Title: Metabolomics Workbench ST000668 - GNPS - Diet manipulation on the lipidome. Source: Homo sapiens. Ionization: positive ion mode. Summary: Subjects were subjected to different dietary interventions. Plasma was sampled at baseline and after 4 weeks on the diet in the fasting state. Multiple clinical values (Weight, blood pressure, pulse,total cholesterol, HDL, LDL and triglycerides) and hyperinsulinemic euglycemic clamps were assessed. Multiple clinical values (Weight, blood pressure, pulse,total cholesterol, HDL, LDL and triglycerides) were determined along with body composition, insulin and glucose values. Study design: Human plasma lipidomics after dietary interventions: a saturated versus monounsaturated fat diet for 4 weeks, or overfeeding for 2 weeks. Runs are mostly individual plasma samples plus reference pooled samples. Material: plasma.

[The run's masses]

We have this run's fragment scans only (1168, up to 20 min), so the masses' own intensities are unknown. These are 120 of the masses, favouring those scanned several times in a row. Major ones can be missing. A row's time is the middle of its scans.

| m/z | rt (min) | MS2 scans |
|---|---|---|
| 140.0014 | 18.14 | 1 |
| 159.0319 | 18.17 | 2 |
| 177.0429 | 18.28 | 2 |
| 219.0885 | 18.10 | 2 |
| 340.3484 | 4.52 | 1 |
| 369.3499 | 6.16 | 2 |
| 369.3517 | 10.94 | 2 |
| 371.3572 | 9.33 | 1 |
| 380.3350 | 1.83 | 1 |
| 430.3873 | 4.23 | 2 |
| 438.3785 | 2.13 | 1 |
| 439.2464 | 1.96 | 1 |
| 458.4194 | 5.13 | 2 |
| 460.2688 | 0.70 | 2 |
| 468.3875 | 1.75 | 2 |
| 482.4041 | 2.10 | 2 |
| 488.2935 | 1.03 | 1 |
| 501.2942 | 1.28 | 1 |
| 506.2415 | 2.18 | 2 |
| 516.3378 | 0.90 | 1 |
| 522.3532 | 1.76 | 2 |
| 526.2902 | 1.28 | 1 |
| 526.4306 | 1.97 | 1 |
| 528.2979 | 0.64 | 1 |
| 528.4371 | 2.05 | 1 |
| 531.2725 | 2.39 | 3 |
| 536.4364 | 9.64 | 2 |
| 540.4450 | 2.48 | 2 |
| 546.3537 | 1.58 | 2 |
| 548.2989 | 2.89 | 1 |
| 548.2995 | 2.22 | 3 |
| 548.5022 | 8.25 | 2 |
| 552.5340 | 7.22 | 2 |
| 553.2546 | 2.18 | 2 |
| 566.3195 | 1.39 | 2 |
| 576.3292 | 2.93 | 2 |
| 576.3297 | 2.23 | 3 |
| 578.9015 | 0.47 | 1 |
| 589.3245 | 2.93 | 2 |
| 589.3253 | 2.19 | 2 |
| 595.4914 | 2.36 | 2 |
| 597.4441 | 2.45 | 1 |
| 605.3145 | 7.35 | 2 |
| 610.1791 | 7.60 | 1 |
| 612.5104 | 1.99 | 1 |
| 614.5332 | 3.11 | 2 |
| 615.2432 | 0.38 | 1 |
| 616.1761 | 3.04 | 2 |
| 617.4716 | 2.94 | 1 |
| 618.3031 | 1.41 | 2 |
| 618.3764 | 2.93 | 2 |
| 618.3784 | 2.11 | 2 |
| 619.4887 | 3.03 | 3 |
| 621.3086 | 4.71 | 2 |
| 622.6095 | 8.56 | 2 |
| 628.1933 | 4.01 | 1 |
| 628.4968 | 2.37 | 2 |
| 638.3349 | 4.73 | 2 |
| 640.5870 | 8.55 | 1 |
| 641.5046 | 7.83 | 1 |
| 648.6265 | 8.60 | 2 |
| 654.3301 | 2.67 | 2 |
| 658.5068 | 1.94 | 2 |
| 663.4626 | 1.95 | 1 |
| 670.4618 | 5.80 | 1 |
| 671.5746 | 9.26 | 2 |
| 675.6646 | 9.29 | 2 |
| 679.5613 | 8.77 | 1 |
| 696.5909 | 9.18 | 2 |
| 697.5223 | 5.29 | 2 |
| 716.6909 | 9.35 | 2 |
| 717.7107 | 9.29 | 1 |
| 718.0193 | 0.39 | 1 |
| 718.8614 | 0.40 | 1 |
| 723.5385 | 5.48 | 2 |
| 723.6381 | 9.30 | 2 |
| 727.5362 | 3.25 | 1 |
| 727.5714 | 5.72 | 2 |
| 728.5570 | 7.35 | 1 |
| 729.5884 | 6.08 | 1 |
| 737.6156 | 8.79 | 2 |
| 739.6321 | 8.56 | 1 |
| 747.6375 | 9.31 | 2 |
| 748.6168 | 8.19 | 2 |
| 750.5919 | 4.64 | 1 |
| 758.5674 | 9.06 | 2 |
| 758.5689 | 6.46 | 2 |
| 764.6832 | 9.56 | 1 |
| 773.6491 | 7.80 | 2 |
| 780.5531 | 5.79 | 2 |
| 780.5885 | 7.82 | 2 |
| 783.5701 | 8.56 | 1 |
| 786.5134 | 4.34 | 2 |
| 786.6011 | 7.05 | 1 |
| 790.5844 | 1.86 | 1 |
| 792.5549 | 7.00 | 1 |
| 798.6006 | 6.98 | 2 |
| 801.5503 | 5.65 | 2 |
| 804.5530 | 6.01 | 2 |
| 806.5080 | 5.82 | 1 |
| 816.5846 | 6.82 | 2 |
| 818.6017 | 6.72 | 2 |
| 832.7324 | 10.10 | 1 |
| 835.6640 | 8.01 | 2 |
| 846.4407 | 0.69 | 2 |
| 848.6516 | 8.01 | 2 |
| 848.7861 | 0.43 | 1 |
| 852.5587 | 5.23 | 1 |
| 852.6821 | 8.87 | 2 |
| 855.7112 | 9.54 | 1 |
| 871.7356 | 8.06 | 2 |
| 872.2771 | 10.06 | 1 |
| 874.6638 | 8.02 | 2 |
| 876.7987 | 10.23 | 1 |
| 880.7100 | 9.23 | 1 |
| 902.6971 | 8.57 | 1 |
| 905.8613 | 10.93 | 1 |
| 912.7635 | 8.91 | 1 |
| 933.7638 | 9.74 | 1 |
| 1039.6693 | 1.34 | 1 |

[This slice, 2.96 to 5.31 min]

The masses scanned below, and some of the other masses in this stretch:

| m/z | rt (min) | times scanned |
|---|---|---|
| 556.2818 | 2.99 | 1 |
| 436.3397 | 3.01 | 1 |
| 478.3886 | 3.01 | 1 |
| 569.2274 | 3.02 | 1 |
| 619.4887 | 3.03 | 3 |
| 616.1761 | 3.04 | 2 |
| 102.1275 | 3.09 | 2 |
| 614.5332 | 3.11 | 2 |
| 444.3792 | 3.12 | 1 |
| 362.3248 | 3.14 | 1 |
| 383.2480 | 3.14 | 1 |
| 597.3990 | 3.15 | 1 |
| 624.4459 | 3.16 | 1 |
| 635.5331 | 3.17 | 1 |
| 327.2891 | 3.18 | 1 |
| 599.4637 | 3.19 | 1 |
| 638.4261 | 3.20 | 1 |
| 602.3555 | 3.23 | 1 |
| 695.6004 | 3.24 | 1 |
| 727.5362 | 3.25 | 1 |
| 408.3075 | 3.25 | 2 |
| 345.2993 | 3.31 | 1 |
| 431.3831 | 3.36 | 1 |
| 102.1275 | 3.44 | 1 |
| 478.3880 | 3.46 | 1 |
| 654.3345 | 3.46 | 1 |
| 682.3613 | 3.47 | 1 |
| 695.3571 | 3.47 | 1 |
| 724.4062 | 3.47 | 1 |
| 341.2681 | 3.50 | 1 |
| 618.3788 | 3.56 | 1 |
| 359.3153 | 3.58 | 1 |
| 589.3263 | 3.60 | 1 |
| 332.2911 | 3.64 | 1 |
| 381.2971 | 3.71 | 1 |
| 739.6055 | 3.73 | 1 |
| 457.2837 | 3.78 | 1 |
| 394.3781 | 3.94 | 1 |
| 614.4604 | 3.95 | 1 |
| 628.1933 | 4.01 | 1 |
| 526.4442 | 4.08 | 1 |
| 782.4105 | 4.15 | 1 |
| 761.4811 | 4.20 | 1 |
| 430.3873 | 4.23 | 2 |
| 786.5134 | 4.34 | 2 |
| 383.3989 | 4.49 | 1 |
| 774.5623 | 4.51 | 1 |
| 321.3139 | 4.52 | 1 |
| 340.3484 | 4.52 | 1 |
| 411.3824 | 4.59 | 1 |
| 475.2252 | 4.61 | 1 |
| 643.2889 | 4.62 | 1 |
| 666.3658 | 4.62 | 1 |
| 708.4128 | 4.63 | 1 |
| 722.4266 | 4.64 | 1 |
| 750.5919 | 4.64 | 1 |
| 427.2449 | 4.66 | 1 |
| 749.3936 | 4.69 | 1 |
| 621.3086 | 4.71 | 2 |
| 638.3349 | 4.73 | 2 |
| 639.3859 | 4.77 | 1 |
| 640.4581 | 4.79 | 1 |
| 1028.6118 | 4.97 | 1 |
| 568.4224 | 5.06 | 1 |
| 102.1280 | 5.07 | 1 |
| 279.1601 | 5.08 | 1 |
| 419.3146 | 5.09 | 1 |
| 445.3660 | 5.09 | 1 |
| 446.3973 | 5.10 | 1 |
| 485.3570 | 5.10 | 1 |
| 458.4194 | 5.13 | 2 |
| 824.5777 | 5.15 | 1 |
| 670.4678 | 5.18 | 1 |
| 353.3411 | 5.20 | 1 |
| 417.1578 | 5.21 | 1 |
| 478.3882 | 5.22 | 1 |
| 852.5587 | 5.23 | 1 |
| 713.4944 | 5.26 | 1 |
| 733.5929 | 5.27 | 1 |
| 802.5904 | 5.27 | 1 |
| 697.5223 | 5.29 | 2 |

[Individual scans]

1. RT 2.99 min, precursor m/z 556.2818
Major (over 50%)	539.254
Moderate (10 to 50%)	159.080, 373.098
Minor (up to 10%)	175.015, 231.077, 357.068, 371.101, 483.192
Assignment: Precursor loses NH3 to 539.254. Candidate ion formulas, none certain: C30H42N3O5S+ 0.14. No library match.

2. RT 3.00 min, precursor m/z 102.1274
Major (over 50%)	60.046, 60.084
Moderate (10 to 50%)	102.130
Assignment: Tentative composition C6H16N+. Much of the strong signal is not assigned to this ion.

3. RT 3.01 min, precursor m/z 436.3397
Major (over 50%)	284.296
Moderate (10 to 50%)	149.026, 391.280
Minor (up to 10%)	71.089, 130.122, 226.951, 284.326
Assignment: The ion is C26H46NO4+. A better scan would help confirm this.
Annotated peaks: 284.296 = C18H38NO+; 391.280 = C24H39O4+ (loss of C2H7N)

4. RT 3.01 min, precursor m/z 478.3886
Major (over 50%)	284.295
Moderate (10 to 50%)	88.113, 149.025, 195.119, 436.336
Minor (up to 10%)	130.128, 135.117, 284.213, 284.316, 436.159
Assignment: Tentative composition C29H52NO4+.
Annotated peaks: 135.117 = C10H15+; 284.295 = C18H38NO+

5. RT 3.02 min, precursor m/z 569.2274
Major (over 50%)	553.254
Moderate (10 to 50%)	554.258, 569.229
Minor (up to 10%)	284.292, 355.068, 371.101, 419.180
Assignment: Tentative composition C33H38KO6+. This ion alone may not settle the call. Much of the strong signal is not assigned to this ion.

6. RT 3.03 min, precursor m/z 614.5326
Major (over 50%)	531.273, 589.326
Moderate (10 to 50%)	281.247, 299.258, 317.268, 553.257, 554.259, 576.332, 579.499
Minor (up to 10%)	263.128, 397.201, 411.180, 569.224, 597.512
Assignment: Tentative composition C36H72NO6+. Much of the strong signal is not assigned to this ion.

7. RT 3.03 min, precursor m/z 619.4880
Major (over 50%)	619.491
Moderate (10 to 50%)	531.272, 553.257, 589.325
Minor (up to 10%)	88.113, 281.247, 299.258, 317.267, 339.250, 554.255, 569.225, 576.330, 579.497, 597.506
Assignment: Tentative composition C36H68NaO6+. This ion alone may not settle the call.

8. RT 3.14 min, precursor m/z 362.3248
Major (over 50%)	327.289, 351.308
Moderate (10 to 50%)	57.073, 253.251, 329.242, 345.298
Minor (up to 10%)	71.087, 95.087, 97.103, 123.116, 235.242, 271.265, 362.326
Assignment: Probably MG 17:0, C20H40O4, as [M+NH4]+.
Annotated peaks: 123.116 = C9H15+; 253.251 = C17H33O+; 271.265 = C17H35O2+ (loss of C3H9NO2); 327.289 = C20H39O3+ (loss of H2O + NH3); 345.298 = C20H41O4+ (loss of NH3); 362.326 = C20H44NO4+ precursor

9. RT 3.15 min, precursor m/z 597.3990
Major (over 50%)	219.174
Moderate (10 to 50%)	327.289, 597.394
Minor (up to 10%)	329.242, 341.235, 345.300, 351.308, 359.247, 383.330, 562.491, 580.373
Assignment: [M+NH4]+ of C34H49N3O5; best candidate, uncertain: Cn1c(=O)n(Cc2cc(C(C)(C)C)c(O)c(C(C)(C)C)c2)c(=O)n(Cc2cc(C(C)(C)C)c(O)c(C(C)(C)C)c2)c1=O. Likely class: Benzene and substituted derivatives.
Structure candidates for C34H49N3O5 [M+NH4]+, most likely first: Cn1c(=O)n(Cc2cc(C(C)(C)C)c(O)c(C(C)(C)C)c2)c(=O)n(Cc2cc(C(C)(C)C)c(O)c(C(C)(C)C)c2)c1=O, p=64%; something else, p=36%
Annotated peaks: 219.174 = C15H23O+; 327.289 = C20H39O3+; 351.308 = C20H39N4O+; 597.394 = C34H53N4O5+ precursor

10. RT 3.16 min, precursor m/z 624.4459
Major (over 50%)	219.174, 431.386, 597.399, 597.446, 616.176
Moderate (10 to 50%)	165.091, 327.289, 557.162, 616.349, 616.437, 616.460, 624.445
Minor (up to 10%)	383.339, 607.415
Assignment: The ion is C35H62NO8+. A better scan would help confirm this. Much of the strong signal is not assigned to this ion.

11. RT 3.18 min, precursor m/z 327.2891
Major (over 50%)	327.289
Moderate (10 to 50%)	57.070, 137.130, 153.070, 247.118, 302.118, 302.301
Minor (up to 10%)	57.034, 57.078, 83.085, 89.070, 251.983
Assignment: Tentative composition C20H39O3+. A better scan would help confirm this.

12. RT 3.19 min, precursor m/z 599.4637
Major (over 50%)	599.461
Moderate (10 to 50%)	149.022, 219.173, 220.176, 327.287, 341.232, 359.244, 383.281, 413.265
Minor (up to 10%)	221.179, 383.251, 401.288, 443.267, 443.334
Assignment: Candidate ion formulas, none certain: C33H63N2O7+ 0.12. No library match.

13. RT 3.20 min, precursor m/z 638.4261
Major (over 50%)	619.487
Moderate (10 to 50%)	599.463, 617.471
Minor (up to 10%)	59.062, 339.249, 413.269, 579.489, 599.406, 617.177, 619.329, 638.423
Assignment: Tentative composition C36H56N5O5+. This ion alone may not settle the call. Much of the strong signal is not assigned to this ion.

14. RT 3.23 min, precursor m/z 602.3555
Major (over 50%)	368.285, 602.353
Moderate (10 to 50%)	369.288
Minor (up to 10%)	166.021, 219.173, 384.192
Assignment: Elutes with scan 9, and the two masses fit one molecule, C34H49N3O5, as [M+NH4]+ there and [M+Na]+ here. [M+Na]+ of C34H49N3O5; best candidate, uncertain: Cn1c(=O)n(Cc2cc(C(C)(C)C)c(O)c(C(C)(C)C)c2)c(=O)n(Cc2cc(C(C)(C)C)c(O)c(C(C)(C)C)c2)c1=O. This ion alone may not settle the call.
Annotated peaks: 368.285 = C18H39N3NaO3+; 602.353 = C34H49N3NaO5+ precursor

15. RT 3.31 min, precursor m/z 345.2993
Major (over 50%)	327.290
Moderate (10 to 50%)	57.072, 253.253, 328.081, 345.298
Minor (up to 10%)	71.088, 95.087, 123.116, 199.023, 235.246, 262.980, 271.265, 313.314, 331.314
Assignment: A weak lead: MG 17:0, C20H40O4, [M+H]+. A better scan would help confirm this.
Annotated peaks: 253.253 = C17H33O+ (loss of C3H8O3); 271.265 = C17H35O2+ (loss of C3H6O2); 327.290 = C20H39O3+ (loss of H2O); 345.298 = C20H41O4+ precursor

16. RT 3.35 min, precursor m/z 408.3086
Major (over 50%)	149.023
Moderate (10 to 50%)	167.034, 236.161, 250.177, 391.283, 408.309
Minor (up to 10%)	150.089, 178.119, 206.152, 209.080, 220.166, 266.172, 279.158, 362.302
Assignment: Ion C24H42NO4+, likely [M+NH4]+ of C24H38O4; structure open. Likely class: Benzene and substituted derivatives.
Annotated peaks: 149.023 = C8H5O3+; 167.034 = C8H7O4+; 279.158 = C16H23O4+; 362.302 = C23H40NO2+ (loss of CH2O2); 391.283 = C24H39O4+ (loss of NH3); 408.309 = C24H42NO4+ precursor

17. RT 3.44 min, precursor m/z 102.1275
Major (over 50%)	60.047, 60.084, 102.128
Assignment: Tentative composition C6H16N+. Much of the strong signal is not assigned to this ion.

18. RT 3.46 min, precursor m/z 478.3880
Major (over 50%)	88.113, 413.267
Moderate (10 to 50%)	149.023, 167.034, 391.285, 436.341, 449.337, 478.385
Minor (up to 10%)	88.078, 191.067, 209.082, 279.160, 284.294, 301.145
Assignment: Tentative composition C29H52NO4+. A better scan would help confirm this.
Annotated peaks: 88.113 = C5H14N+; 149.023 = C8H5O3+; 167.034 = C8H7O4+; 209.082 = C11H13O4+; 279.160 = C16H23O4+; 284.294 = C18H38NO+; 391.285 = C24H39O4+ (loss of C5H13N); 436.341 = C26H46NO4+ (loss of C3H6); 478.385 = C29H52NO4+ precursor

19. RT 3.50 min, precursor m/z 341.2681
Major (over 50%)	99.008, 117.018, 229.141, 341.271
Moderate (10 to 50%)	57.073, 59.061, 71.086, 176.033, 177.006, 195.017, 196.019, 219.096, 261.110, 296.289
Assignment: [M+H]+ of C20H36O4; best candidate, uncertain: Bis(2-ethylhexyl), CCCCC(CC)COC(=O)C=CC(=O)OCC(CC)CCCC.

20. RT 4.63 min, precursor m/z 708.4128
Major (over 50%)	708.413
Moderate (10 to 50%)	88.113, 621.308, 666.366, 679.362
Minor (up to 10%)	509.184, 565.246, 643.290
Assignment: Precursor loses C3H6 to 666.366. Small ions: 88.113 C5H14N+. No formula scored well. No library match.

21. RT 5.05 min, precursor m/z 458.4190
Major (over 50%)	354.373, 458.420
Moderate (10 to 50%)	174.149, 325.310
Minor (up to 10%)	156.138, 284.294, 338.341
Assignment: Tentative composition C27H56NO4+.
Annotated peaks: 156.138 = C9H18NO+; 174.149 = C9H20NO2+; 284.294 = C18H38NO+; 325.310 = C21H41O2+; 338.341 = C22H44NO+; 354.373 = C23H48NO+; 458.420 = C27H56NO4+ precursor

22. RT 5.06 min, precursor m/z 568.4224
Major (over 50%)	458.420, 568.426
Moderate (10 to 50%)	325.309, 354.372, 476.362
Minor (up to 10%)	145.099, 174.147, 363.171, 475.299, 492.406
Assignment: Candidate ion formulas, none certain: C32H58NO7+ 0.23. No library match.

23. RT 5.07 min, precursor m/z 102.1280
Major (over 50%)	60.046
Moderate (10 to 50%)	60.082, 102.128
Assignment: Tentative composition C6H16N+. Much of the strong signal is not assigned to this ion.

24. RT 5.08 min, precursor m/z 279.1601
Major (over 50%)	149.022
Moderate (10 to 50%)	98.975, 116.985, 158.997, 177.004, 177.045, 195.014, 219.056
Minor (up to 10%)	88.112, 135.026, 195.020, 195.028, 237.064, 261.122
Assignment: Ion C16H23O4+, likely [M+H]+ of C16H22O4; structure open.

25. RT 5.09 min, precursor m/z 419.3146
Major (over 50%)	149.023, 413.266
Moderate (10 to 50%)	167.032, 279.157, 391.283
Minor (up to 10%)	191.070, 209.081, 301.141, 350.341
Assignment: The ion is C26H43O4+. Likely class: Benzene and substituted derivatives.
Annotated peaks: 149.023 = C8H5O3+; 167.032 = C8H7O4+; 191.070 = C11H11O3+; 209.081 = C11H13O4+; 279.157 = C16H23O4+; 391.283 = C24H39O4+ (loss of C2H4)

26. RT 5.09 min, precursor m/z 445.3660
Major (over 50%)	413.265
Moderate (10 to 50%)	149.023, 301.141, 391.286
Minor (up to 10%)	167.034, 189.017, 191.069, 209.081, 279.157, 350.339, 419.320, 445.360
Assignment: Tentative composition C29H49O3+. A better scan would help confirm this. Much of the strong signal is not assigned to this ion.

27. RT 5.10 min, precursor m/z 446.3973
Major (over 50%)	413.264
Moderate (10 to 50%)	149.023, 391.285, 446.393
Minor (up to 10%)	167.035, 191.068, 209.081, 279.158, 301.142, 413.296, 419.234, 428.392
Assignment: Tentative composition C29H52NO2+. A better scan would help confirm this. Much of the strong signal is not assigned to this ion.

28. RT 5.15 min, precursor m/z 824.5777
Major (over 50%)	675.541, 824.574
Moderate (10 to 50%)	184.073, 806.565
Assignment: Tentative composition C46H83NO9P+.

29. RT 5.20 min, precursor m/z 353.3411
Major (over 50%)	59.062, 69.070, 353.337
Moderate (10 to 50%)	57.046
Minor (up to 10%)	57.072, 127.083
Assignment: Small ions: 69.070 C5H9+, 57.046 C2H5N2+. No formula scored well. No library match.

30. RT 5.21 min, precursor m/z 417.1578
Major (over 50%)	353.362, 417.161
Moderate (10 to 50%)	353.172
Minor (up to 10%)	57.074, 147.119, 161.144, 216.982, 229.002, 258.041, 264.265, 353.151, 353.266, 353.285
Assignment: Tentative composition C19H31O6P2+. A better scan would help confirm this. Much of the strong signal is not assigned to this ion.

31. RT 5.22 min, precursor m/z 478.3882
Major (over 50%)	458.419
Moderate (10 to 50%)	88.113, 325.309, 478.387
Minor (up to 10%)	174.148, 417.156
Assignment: The ion is C29H52NO4+. A better scan would help confirm this. Much of the strong signal is not assigned to this ion.

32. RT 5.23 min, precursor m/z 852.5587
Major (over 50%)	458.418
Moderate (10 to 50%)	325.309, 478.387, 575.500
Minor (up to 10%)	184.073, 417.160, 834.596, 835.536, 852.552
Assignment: Tentative composition C43H83NO13P+. A better scan would help confirm this.
Annotated peaks: 184.073 = C5H15NO4P+; 325.309 = C21H41O2+; 458.418 = C27H56NO4+; 478.387 = C29H52NO4+; 835.536 = C43H80O13P+ (loss of NH3); 852.552 = C43H83NO13P+ precursor

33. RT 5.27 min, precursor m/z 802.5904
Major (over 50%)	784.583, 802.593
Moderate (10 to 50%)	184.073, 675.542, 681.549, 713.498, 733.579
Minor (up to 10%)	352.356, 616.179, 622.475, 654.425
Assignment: A weak lead: PC 36:2;O, C44H84NO9P, [M+H]+.
Annotated peaks: 184.073 = C5H15NO4P+; 352.356 = C23H46NO+; 733.579 = C41H82O8P+ (loss of C3H3NO); 784.583 = C44H83NO8P+ (loss of H2O); 802.593 = C44H85NO9P+ precursor

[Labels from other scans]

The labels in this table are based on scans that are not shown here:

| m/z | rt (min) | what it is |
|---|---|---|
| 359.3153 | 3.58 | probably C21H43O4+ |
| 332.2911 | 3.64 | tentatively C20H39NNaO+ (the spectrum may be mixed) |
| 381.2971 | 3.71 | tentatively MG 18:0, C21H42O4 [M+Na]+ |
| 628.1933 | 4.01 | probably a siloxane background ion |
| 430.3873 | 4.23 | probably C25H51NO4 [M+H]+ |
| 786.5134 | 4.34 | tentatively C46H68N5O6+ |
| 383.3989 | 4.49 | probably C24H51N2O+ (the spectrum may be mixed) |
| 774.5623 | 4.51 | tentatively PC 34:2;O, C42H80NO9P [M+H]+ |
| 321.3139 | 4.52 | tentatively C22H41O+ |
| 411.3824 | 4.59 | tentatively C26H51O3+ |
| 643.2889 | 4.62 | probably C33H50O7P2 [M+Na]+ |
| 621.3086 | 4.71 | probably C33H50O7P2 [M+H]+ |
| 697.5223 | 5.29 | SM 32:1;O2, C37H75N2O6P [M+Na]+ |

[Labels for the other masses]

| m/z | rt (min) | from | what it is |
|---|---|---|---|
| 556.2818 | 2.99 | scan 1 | unassigned |
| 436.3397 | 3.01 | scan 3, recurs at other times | probably C26H46NO4+ (perhaps background, or a peak's tail) |
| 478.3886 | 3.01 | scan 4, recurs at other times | tentatively C29H52NO4+ (perhaps background, or a peak's tail) |
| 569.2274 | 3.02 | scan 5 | tentatively C33H38KO6+ (the spectrum may be mixed) |
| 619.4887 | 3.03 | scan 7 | tentatively C36H68NaO6+ |
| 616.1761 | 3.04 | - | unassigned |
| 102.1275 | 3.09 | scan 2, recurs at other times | tentatively C6H16N+ (the spectrum may be mixed) (perhaps background, or a peak's tail) |
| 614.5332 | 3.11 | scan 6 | tentatively C36H72NO6+ (the spectrum may be mixed) |
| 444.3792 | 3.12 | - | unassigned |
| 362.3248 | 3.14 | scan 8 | likely MG 17:0, C20H40O4 [M+NH4]+ |
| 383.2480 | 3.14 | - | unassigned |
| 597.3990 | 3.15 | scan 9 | tentatively Cn1c(=O)n(Cc2cc(C(C)(C)C)c(O)c(C(C)(C)C)c2)c(=O)n(Cc2cc(C(C)(C)C)c(O)c(C(C)(C)C)c2)c1=O, C34H49N3O5 [M+NH4]+, usually a lab contaminant |
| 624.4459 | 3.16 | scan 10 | probably C35H62NO8+ (the spectrum may be mixed) |
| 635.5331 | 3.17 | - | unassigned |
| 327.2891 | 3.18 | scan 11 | tentatively C20H39O3+ |
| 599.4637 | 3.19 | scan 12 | unassigned |
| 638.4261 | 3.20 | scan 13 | tentatively C36H56N5O5+ (the spectrum may be mixed) |
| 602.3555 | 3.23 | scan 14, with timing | probably [M+Na]+ of the molecule that gives 597.3990 (C34H49N3O5), usually a lab contaminant |
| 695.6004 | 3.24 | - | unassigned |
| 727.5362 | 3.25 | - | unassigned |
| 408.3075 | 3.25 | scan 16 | probably C24H38O4 [M+NH4]+ |
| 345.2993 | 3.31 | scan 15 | tentatively MG 17:0, C20H40O4 [M+H]+ |
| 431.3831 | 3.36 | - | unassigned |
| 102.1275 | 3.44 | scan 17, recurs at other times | tentatively C6H16N+ (the spectrum may be mixed) (perhaps background, or a peak's tail) |
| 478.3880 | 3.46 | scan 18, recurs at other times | tentatively C29H52NO4+ (perhaps background, or a peak's tail) |
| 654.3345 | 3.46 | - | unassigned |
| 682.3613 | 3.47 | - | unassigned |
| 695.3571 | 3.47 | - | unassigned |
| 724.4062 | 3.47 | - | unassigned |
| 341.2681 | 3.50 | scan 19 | tentatively Bis(2-ethylhexyl), C20H36O4 [M+H]+, usually a lab contaminant |
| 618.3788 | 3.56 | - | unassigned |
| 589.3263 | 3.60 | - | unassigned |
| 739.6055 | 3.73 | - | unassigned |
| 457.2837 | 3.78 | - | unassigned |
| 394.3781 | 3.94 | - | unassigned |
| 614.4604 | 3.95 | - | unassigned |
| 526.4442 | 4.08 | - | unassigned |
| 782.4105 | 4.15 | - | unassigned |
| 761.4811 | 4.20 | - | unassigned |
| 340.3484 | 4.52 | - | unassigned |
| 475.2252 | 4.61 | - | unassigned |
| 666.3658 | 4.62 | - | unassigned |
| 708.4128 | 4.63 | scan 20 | unassigned |
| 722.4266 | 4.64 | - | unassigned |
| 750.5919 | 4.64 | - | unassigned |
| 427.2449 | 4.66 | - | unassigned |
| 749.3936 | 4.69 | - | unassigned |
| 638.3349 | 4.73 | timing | probably [M+NH4]+ of the molecule that gives 621.3086 (C33H50O7P2) |
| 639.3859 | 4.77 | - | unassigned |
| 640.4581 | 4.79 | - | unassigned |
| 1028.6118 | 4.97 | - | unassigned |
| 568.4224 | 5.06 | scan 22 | unassigned |
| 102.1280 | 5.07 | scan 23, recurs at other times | tentatively C6H16N+ (the spectrum may be mixed) (perhaps background, or a peak's tail) |
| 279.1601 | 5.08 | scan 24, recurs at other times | probably C16H22O4 [M+H]+ (perhaps background, or a peak's tail) |
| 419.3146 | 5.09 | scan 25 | C26H43O4+ |
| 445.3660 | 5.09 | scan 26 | tentatively C29H49O3+ (the spectrum may be mixed) |
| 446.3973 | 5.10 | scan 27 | tentatively C29H52NO2+ (the spectrum may be mixed) |
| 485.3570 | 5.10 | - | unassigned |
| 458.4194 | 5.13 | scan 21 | tentatively C27H56NO4+ |
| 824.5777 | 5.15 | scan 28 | tentatively C46H83NO9P+ |
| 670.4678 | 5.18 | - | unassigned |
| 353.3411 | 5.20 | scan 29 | unassigned |
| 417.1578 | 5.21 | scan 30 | tentatively C19H31O6P2+ (the spectrum may be mixed) |
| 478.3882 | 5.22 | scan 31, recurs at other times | probably C29H52NO4+ (the spectrum may be mixed) (perhaps background, or a peak's tail) |
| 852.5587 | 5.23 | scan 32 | tentatively C43H83NO13P+ |
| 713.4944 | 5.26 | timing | probably [M+K]+ of the molecule that gives 697.5223 (SM 32:1;O2) |
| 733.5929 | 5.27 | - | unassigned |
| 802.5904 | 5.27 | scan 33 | tentatively PC 36:2;O, C44H84NO9P [M+H]+ |

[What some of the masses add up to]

- At 3.15 min, 2 masses probably come from one molecule, tentatively Cn1c(=O)n(Cc2cc(C(C)(C)C)c(O)c(C(C)(C)C)c2)c(=O)n(Cc2cc(C(C)(C)C)c(O)c(C(C)(C)C)c2)c1=O (C34H49N3O5), usually a lab contaminant: 597.3990 [M+NH4]+ and 602.3555 [M+Na]+.
- At 4.71 min, 2 masses probably come from one molecule, C33H50O7P2: 621.3086 [M+H]+ and 638.3349 [M+NH4]+.
- At 5.29 min, 2 masses probably come from one molecule, SM 32:1;O2 (C37H75N2O6P): 697.5223 [M+Na]+ and 713.4944 [M+K]+.